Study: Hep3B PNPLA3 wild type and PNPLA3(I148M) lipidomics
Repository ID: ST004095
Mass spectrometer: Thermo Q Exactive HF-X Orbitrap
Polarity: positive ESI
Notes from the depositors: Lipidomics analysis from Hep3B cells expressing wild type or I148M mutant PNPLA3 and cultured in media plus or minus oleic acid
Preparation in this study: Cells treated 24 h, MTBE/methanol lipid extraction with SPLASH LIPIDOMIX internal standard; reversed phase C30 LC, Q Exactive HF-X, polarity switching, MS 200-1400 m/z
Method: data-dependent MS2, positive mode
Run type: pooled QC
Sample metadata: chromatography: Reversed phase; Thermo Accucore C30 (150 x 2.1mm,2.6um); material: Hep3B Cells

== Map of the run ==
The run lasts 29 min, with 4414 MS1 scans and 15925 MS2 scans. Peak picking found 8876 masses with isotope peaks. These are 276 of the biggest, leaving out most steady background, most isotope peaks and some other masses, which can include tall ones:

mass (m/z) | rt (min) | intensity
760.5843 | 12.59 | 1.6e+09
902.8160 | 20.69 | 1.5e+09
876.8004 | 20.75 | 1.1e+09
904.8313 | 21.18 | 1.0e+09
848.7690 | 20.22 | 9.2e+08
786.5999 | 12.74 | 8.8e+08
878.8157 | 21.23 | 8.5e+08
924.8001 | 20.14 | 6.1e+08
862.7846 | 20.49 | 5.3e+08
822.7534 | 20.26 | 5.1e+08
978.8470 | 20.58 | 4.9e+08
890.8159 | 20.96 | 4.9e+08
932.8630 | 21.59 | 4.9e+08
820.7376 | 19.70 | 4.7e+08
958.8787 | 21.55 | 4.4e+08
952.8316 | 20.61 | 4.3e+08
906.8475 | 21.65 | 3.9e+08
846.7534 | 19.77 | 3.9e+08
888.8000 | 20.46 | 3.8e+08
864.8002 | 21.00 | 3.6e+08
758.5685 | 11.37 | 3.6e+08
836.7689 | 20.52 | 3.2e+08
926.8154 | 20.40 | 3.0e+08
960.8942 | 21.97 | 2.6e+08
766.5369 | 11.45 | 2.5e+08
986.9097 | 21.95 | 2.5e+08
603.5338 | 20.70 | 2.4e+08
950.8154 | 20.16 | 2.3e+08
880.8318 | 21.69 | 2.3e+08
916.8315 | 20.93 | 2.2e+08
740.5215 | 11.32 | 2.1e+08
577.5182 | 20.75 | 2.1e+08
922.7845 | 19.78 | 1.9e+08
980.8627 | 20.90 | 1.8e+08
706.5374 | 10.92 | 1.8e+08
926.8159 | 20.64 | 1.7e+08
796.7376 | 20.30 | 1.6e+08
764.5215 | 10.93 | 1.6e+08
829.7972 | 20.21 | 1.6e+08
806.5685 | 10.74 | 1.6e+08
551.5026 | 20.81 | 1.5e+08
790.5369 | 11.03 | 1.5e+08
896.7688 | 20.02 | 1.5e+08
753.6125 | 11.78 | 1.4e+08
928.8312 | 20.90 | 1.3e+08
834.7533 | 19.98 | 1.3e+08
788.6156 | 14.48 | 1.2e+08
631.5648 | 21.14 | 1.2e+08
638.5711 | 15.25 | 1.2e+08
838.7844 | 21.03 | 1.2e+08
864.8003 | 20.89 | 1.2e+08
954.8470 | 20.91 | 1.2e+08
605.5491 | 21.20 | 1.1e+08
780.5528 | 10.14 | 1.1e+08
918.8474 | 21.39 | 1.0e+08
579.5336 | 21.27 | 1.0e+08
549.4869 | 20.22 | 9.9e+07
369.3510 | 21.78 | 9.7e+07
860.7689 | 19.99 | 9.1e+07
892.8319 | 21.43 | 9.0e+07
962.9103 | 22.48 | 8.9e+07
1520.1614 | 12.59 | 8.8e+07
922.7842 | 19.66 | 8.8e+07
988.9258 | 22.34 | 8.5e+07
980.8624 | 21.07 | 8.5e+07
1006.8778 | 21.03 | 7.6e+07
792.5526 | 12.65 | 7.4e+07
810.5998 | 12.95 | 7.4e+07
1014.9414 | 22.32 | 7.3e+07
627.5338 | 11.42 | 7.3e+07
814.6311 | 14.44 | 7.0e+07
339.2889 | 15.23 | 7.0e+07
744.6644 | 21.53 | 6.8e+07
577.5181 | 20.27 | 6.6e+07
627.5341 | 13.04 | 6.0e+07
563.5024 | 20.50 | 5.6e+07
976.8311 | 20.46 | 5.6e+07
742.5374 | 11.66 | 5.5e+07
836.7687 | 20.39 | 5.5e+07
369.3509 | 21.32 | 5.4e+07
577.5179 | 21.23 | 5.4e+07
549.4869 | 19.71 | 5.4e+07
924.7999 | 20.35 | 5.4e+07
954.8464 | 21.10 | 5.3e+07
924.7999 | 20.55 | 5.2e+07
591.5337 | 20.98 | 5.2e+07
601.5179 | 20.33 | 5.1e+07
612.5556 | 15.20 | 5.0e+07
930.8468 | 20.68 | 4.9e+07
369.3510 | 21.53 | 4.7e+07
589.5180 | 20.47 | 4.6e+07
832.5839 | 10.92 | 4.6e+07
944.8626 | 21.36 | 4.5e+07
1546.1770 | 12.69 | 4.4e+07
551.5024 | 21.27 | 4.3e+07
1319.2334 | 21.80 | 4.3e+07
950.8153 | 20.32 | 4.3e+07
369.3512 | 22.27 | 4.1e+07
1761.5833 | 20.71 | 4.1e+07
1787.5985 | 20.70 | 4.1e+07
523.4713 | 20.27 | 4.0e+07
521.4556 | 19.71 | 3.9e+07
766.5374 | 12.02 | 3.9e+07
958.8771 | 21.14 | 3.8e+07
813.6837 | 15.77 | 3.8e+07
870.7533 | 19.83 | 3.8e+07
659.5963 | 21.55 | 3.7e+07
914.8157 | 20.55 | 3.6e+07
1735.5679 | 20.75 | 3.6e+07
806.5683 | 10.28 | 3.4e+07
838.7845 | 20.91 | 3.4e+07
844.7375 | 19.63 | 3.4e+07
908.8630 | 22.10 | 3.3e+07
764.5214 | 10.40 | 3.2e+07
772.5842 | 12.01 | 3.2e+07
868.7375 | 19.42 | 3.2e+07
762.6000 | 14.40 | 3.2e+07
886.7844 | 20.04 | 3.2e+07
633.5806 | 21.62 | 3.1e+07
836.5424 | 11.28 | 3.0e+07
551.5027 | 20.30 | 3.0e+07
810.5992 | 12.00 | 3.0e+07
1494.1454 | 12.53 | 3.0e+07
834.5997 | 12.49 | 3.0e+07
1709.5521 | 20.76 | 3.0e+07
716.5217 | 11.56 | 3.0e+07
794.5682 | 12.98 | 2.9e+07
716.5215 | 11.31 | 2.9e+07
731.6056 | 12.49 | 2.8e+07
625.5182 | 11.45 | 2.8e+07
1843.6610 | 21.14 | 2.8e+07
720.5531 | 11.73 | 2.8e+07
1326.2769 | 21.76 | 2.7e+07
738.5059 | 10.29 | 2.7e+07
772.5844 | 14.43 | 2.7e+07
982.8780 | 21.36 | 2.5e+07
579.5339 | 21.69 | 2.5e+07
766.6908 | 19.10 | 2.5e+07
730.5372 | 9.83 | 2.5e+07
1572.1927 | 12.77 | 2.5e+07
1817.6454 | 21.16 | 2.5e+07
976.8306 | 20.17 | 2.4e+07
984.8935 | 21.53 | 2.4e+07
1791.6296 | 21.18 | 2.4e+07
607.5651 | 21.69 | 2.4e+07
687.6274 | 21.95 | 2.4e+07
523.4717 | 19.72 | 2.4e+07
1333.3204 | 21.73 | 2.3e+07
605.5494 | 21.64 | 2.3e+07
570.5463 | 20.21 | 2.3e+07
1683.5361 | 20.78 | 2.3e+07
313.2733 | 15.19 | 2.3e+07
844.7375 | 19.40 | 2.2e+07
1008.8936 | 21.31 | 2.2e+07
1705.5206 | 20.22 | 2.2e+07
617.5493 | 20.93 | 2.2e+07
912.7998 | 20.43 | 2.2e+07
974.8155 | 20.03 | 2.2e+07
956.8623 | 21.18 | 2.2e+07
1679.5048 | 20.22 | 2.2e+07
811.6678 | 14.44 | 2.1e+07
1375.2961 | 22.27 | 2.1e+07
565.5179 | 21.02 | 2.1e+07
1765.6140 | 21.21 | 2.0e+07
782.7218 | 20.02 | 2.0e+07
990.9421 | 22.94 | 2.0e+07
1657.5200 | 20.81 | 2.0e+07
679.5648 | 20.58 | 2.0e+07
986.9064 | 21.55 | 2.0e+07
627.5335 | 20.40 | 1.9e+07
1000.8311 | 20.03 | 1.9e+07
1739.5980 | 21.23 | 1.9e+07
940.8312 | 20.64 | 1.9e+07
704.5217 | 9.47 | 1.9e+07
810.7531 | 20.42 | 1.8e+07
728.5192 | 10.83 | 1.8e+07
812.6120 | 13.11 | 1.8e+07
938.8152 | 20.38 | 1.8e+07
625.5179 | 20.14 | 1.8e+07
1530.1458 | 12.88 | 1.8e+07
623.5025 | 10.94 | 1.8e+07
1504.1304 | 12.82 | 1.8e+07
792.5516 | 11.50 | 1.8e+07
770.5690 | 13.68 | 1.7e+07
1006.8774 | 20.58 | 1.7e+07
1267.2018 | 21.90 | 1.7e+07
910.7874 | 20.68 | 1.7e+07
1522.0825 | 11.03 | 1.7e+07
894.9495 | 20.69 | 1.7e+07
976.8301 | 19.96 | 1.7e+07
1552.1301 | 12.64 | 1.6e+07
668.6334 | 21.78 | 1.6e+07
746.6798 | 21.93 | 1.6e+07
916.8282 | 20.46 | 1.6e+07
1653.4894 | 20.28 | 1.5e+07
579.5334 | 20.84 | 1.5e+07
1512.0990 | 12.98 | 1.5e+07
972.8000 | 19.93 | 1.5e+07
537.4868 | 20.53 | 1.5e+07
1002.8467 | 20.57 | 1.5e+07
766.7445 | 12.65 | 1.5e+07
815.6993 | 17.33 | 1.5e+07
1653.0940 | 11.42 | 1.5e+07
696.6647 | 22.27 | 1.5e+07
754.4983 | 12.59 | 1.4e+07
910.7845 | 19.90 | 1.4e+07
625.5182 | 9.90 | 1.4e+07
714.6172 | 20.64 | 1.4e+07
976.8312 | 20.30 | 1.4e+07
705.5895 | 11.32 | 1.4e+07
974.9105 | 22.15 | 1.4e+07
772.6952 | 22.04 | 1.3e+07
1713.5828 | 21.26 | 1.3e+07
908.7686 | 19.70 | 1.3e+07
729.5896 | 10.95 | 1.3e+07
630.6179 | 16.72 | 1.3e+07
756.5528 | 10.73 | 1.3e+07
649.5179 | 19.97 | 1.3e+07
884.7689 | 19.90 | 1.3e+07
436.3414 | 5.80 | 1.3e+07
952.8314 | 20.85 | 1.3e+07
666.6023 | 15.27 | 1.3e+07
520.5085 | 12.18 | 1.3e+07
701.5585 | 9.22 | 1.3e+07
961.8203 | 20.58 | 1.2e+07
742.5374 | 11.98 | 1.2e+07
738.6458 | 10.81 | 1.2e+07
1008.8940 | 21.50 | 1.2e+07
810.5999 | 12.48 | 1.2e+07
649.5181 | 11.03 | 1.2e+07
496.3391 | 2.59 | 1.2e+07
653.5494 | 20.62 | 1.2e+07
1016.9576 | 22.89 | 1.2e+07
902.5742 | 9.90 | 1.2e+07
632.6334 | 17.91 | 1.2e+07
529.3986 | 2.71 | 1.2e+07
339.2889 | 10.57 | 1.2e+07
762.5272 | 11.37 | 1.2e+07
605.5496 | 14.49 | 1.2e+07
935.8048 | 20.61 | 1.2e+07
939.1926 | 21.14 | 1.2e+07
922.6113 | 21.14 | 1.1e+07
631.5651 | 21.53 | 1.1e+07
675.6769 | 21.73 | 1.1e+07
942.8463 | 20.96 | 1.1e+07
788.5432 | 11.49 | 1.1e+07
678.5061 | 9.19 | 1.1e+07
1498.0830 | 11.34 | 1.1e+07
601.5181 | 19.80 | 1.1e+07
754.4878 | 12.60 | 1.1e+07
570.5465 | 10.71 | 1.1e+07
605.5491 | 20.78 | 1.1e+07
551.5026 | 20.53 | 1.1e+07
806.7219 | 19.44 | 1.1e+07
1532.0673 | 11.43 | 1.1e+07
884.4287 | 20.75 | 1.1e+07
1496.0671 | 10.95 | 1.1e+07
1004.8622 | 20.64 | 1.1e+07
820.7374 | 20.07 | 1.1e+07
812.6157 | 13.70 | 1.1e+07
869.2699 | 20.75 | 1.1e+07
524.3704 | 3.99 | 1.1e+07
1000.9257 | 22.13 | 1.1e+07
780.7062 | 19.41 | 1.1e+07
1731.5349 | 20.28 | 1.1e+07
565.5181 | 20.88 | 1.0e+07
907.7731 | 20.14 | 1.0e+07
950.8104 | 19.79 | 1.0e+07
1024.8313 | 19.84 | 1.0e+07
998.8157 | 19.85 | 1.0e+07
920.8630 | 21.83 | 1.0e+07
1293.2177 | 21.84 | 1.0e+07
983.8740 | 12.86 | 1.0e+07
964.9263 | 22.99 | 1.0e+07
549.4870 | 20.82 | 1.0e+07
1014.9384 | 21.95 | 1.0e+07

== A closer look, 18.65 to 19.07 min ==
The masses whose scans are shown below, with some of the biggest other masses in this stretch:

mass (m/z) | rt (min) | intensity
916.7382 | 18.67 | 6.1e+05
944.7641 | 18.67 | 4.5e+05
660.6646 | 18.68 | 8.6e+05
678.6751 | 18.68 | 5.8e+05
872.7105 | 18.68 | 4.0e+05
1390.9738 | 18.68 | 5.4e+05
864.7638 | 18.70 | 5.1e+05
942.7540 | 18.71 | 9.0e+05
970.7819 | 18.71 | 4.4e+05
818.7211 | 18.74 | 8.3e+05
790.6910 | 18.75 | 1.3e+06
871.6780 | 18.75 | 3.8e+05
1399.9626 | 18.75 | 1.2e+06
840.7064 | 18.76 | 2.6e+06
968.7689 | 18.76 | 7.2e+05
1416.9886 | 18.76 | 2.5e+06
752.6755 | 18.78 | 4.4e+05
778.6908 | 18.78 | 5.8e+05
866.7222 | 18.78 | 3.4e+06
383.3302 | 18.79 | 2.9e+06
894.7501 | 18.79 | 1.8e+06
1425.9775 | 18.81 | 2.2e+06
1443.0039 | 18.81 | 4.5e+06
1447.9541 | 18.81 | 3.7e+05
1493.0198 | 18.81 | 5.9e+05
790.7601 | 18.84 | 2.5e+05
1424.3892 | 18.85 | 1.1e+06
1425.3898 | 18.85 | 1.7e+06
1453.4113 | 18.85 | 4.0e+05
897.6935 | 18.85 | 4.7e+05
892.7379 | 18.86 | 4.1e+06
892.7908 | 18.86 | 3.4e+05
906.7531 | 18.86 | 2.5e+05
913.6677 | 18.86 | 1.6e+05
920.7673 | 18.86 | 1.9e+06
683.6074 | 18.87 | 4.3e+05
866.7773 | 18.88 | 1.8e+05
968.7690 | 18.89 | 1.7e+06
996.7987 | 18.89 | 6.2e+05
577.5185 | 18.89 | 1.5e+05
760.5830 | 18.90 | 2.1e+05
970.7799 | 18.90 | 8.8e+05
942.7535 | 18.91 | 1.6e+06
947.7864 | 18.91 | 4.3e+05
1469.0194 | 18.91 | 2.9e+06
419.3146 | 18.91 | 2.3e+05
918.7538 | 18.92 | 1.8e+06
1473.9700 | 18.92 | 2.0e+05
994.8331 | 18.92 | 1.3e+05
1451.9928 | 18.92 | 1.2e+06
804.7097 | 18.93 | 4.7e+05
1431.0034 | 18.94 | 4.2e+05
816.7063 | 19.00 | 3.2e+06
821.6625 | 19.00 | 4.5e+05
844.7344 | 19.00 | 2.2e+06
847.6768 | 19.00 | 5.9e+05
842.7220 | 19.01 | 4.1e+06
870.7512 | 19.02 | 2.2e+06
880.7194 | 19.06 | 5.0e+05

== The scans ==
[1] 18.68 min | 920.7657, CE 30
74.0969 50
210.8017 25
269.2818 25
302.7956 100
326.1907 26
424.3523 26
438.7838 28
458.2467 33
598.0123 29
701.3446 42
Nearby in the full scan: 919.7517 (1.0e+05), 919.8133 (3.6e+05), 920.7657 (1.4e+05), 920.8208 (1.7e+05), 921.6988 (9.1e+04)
Ion formula probably C59H102NO6+. This scan alone may not settle the call. Some main peaks are unassigned, so the spectrum may be mixed. The spectrum may be mixed.

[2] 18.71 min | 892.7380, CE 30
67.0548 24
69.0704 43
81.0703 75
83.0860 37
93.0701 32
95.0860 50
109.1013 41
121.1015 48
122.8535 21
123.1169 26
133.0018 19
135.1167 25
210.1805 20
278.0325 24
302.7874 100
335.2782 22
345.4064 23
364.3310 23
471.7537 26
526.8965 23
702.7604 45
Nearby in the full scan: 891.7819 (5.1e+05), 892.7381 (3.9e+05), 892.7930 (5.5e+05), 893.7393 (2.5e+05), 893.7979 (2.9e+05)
Composition C57H98NO6+; not identified further. The spectrum may be mixed.
Peaks: 67.0548 C5H7+ | 69.0704 C5H9+ | 81.0703 C6H9+ | 83.0860 C6H11+ | 93.0701 C7H9+ | 95.0860 C7H11+ | 109.1013 C8H13+ | 121.1015 C9H13+ | 123.1169 C9H15+ | 135.1167 C10H15+

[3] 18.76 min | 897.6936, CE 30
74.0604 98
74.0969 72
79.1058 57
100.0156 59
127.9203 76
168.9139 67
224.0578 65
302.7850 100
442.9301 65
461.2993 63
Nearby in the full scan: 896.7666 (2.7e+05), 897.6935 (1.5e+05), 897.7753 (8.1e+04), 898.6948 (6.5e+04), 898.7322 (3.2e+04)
Elutes with scan 2, and the two masses fit one molecule, C57H94O6, as [M+NH4]+ there and [M+Na]+ here. That would make the ion C57H94NaO6+.

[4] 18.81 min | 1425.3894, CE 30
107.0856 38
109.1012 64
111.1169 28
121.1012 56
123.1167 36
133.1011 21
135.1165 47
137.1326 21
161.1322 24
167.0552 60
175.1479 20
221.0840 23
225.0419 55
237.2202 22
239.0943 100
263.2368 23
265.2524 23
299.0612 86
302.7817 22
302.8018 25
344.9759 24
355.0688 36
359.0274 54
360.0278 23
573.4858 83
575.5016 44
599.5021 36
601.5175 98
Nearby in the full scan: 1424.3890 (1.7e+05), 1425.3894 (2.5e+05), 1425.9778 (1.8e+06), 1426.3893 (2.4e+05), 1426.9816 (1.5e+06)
No annotation.

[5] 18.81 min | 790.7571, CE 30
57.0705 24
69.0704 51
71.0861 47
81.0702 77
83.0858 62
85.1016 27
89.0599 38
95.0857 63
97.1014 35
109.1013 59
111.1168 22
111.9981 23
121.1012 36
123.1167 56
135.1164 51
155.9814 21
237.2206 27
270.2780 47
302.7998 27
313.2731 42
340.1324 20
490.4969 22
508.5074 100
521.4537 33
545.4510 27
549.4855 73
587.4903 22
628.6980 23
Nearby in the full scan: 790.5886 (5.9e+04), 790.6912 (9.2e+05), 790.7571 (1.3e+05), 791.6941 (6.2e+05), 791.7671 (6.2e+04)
Unassigned. The spectrum may be mixed.

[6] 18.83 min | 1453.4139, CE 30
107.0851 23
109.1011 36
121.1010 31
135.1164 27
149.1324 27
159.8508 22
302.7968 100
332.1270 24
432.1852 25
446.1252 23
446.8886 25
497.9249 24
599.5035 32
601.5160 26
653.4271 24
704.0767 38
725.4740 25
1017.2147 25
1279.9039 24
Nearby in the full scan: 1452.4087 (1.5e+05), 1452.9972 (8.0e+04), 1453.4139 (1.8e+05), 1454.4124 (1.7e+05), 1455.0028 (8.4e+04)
No annotation.

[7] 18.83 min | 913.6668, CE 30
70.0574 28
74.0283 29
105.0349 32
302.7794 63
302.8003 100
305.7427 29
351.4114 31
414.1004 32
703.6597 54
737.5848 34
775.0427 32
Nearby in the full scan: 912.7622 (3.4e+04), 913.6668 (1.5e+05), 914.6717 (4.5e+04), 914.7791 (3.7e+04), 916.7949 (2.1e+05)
Appears at about the same time as scan 2, and together they fit one molecule, C57H94O6, as [M+NH4]+ there and [M+K]+ here. So this ion is probably C57H94KO6+.

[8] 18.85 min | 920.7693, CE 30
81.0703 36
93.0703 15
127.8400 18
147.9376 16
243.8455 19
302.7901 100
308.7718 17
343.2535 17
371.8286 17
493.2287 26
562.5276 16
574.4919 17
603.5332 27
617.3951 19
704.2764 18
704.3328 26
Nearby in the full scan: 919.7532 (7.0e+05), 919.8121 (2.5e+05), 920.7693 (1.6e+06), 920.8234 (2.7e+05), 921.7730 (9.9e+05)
Ion formula probably C59H102NO6+. Some main peaks are unassigned, so the spectrum may be mixed.

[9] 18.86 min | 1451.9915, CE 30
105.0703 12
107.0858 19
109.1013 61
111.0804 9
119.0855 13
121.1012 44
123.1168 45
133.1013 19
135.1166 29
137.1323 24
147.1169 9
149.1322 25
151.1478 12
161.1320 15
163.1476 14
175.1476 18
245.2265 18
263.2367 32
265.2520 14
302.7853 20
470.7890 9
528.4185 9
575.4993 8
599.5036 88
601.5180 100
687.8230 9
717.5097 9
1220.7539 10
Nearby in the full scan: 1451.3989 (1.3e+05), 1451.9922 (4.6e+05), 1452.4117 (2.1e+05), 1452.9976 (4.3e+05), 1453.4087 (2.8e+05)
Composition C81H145O17P2+; not identified further. Class: Glycerophospholipids.
Peaks: 105.0703 C8H9+ | 107.0858 C8H11+ | 109.1013 C8H13+ | 111.0804 C7H11O+ | 119.0855 C9H11+ | 121.1012 C9H13+ | 123.1168 C9H15+ | 133.1013 C10H13+ | 135.1166 C10H15+ | 137.1323 C10H17+ | 147.1169 C11H15+ | 149.1322 C11H17+ | 151.1478 C11H19+ | 161.1320 C12H17+ | 163.1476 C12H19+ | 175.1476 C13H19+ | 245.2265 C18H29+ | 263.2367 C18H31O+

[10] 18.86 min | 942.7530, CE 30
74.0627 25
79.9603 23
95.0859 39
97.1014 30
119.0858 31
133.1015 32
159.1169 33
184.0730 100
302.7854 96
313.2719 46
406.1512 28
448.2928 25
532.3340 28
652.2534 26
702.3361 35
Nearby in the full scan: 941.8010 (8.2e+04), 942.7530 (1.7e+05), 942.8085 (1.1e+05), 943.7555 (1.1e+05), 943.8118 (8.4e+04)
No confident match or formula.

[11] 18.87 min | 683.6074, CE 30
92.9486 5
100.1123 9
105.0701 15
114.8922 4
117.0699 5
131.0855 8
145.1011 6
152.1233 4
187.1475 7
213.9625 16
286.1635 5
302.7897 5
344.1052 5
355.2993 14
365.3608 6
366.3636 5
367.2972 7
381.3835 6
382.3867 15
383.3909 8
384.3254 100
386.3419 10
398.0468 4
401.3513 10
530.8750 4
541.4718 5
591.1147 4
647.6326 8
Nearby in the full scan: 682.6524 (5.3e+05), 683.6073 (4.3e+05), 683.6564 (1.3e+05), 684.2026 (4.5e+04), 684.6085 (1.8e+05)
Tentative formulas, best first: C42H84O4P+ 0.10.

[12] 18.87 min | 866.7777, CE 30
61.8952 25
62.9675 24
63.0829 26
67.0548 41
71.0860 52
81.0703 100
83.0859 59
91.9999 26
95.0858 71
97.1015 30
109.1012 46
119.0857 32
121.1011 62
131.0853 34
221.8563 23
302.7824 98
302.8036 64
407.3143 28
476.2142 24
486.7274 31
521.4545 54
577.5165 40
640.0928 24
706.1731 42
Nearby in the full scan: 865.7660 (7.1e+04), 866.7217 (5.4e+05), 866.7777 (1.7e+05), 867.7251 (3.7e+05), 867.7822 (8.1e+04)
No confident match or formula. The spectrum may be mixed.

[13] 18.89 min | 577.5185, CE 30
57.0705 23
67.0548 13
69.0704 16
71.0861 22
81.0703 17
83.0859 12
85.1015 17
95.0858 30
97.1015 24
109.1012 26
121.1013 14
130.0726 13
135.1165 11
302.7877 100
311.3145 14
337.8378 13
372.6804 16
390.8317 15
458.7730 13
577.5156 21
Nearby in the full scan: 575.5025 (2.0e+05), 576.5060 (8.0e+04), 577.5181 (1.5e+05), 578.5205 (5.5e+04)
Ion formula probably C37H69O4+.
Peaks: 57.0705 C4H9+ | 67.0548 C5H7+ | 69.0704 C5H9+ | 71.0861 C5H11+ | 81.0703 C6H9+ | 83.0859 C6H11+ | 85.1015 C6H13+ | 95.0858 C7H11+ | 97.1015 C7H13+ | 109.1012 C8H13+ | 121.1013 C9H13+ | 135.1165 C10H15+ | 577.5156 precursor

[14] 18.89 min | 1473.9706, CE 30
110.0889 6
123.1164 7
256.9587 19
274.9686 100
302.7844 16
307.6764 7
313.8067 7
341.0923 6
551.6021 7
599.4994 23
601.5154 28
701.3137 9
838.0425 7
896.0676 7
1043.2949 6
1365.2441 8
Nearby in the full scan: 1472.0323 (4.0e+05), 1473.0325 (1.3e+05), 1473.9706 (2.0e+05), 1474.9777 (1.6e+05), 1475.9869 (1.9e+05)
Elutes with scan 9, and together they fit one molecule, C81H144O17P2, as [M+H]+ there and [M+Na]+ here. Likely the lipid CL 72:7 (C81H144O17P2, [M+Na]+). This ion alone may not settle the call.
Peaks: 123.1164 C9H15+ | 256.9587 C3H8NaO8P2+

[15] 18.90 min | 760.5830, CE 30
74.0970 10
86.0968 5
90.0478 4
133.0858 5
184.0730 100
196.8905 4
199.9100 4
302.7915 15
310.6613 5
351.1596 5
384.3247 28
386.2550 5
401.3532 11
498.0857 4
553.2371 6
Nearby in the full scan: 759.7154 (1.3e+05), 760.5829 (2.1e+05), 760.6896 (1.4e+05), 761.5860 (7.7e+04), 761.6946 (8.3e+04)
Likely formula C42H82NO8P ([M+H]+, ion C42H83NO8P+). The spectrum may be mixed.
Peaks: 74.0970 C4H12N+ | 86.0968 C5H12N+ | 184.0730 C5H15NO4P+

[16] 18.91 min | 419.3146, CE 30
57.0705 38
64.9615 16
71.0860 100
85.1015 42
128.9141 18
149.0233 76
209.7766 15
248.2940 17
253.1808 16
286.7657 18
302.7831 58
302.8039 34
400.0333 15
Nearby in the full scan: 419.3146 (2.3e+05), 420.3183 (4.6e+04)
Likely formula C26H42O4 ([M+H]+, ion C26H43O4+).
Peaks: 57.0705 C4H9+ | 71.0860 C5H11+ | 85.1015 C6H13+ | 149.0233 C8H5O3+ | 253.1808 C15H25O3+ loss of C11H18O

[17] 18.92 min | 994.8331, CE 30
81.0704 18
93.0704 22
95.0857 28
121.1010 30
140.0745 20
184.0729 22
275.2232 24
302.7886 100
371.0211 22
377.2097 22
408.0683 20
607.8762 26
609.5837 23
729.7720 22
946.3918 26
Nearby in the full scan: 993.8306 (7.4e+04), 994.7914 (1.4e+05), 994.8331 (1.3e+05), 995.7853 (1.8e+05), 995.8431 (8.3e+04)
No annotation. The spectrum may be mixed.

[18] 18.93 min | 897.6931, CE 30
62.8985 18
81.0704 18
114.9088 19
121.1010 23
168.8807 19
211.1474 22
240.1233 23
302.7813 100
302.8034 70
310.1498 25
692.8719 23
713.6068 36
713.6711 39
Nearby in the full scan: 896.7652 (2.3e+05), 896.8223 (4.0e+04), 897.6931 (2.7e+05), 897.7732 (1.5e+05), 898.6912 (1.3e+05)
This mass peaks at the same time as that of scan 2, and together they fit one molecule, C57H94O6, as [M+NH4]+ there and [M+Na]+ here. So this ion is probably C57H94NaO6+.

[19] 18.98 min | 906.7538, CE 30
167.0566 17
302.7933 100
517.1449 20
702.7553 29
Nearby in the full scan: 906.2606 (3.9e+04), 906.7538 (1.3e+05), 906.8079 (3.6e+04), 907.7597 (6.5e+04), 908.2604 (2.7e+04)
Ion formula probably C58H100NO6+. This scan alone may not settle the call. Some main peaks are unassigned, so the spectrum may be mixed.

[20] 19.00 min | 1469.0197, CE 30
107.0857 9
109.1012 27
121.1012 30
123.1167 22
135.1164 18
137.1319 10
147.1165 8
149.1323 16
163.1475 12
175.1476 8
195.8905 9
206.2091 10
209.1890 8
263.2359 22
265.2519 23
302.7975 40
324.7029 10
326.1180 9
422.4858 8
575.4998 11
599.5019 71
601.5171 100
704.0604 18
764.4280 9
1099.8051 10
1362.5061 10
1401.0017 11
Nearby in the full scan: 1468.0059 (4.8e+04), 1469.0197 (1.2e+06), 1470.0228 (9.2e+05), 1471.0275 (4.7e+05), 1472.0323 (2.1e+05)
Comes out with scan 14, and the two masses fit one molecule, C81H144O17P2, as [M+Na]+ there and [M+NH4]+ here. That would make the ion C81H148NO17P2+.

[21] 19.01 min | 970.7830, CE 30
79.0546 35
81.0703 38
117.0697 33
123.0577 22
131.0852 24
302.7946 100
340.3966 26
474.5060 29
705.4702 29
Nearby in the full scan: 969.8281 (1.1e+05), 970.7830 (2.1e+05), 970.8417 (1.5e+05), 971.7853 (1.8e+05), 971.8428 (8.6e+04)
Ion formula probably C63H104NO6+.

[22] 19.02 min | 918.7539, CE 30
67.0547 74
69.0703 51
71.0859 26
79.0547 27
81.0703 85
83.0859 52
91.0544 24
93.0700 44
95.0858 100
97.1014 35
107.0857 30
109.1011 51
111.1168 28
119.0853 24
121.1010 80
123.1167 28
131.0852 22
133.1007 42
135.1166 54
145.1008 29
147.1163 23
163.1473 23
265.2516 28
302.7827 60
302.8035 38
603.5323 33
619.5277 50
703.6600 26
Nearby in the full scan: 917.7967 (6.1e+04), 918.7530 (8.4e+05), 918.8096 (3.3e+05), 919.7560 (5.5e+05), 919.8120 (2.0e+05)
Ion formula probably C59H100NO6+.
Peaks: 67.0547 C5H7+ | 69.0703 C5H9+ | 71.0859 C5H11+ | 79.0547 C6H7+ | 81.0703 C6H9+ | 83.0859 C6H11+ | 91.0544 C7H7+ | 93.0700 C7H9+ | 95.0858 C7H11+ | 97.1014 C7H13+ | 107.0857 C8H11+ | 109.1011 C8H13+ | 111.1168 C8H15+ | 119.0853 C9H11+ | 121.1010 C9H13+ | 123.1167 C9H15+ | 131.0852 C10H11+ | 133.1007 C10H13+ | 135.1166 C10H15+ | 145.1008 C11H13+ | 147.1163 C11H15+ | 703.6600 C46H87O4+

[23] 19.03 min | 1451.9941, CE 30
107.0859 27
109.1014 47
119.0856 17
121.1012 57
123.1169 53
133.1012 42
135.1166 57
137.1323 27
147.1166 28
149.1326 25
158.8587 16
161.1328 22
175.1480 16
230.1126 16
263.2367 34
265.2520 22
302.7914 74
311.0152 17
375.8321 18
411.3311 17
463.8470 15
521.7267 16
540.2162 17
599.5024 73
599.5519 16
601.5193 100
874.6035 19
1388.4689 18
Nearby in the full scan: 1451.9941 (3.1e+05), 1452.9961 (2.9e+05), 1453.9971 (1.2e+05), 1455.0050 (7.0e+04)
Elutes with scan 14, and together they fit one molecule, C81H144O17P2, as [M+Na]+ there and [M+H]+ here. So this ion is probably C81H145O17P2+.
Peaks: 107.0859 C8H11+ | 109.1014 C8H13+ | 119.0856 C9H11+ | 121.1012 C9H13+ | 123.1169 C9H15+ | 133.1012 C10H13+ | 135.1166 C10H15+ | 137.1323 C10H17+ | 147.1166 C11H15+ | 149.1326 C11H17+ | 161.1328 C12H17+ | 175.1480 C13H19+ | 263.2367 C18H31O+

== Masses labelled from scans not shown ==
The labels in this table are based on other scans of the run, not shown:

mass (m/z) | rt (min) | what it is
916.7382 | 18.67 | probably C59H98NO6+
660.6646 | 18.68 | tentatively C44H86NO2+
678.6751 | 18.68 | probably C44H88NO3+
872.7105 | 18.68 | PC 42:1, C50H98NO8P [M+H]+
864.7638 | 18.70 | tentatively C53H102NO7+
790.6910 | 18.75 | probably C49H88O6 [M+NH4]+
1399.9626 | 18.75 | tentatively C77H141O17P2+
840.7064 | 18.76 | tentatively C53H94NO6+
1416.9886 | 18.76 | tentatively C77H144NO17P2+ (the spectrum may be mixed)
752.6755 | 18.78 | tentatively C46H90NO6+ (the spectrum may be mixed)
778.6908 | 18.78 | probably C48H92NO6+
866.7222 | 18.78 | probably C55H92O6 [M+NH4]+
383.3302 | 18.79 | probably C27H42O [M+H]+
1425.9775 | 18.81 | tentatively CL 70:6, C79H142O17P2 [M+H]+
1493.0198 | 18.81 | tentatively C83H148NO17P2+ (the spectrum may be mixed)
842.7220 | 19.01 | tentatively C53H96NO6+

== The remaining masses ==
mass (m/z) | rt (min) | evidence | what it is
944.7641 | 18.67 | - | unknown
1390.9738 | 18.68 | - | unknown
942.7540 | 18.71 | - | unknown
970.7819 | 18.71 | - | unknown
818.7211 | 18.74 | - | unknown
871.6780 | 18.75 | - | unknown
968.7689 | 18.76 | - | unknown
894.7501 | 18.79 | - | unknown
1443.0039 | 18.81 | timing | probably [M+NH4]+ of the molecule that gives 1425.9775 (tentatively CL 70:6)
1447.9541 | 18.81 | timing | probably [M+Na]+ of the molecule that gives 1425.9775 (tentatively CL 70:6)
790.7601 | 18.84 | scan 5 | unknown
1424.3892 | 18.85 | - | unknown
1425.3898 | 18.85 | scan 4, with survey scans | probably an isotope peak of 1424.3892
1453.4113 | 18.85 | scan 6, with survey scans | probably an isotope peak of 1452.4103
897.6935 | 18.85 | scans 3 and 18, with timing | probably [M+Na]+ of the molecule that gives 892.7379 (C57H94O6)
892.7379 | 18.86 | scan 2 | C57H98NO6+ (the spectrum may be mixed), which with 897.6935 and 913.6677 fits [M+NH4]+ of C57H94O6
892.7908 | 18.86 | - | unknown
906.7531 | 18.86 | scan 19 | tentatively C58H100NO6+ (the spectrum may be mixed)
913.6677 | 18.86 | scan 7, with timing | probably [M+K]+ of the molecule that gives 892.7379 (C57H94O6)
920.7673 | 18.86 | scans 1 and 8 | tentatively C59H102NO6+ (the spectrum may be mixed)
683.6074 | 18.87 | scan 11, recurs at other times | unknown (perhaps background, or a peak's tail)
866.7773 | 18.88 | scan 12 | unknown
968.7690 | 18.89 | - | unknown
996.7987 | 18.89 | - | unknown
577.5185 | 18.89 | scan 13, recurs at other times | tentatively C37H69O4+ (perhaps background, or a peak's tail)
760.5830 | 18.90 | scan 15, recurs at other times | probably C42H82NO8P [M+H]+ (the spectrum may be mixed) (perhaps background, or a peak's tail)
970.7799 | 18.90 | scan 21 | tentatively C63H104NO6+
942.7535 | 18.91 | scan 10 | unknown
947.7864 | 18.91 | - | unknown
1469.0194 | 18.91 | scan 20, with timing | probably [M+NH4]+ of the molecule that gives 1473.9700 (likely CL 72:7)
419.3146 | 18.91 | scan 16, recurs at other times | probably C26H42O4 [M+H]+ (perhaps background, or a peak's tail)
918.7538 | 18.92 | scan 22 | tentatively C59H100NO6+
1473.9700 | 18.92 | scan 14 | likely CL 72:7, C81H144O17P2 [M+Na]+
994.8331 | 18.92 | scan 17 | unknown
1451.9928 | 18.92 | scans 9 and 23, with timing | probably [M+H]+ of the molecule that gives 1473.9700 (likely CL 72:7)
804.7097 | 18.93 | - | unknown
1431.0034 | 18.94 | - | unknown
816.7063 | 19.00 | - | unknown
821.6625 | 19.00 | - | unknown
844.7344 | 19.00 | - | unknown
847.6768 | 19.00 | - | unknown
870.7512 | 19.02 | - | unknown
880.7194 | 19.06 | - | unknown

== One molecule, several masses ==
- At 18.81 min, 3 masses probably come from one molecule, tentatively CL 70:6 (C79H142O17P2): 1425.9775 [M+H]+, 1447.9541 [M+Na]+ and 1443.0039 [M+NH4]+.
- At 18.86 min, 3 masses probably come from one molecule, C57H94O6: 892.7379 [M+NH4]+, 897.6935 [M+Na]+ and 913.6677 [M+K]+.
- At 18.92 min, 3 masses probably come from one molecule, likely CL 72:7 (C81H144O17P2): 1473.9700 [M+Na]+, 1451.9928 [M+H]+ and 1469.0194 [M+NH4]+.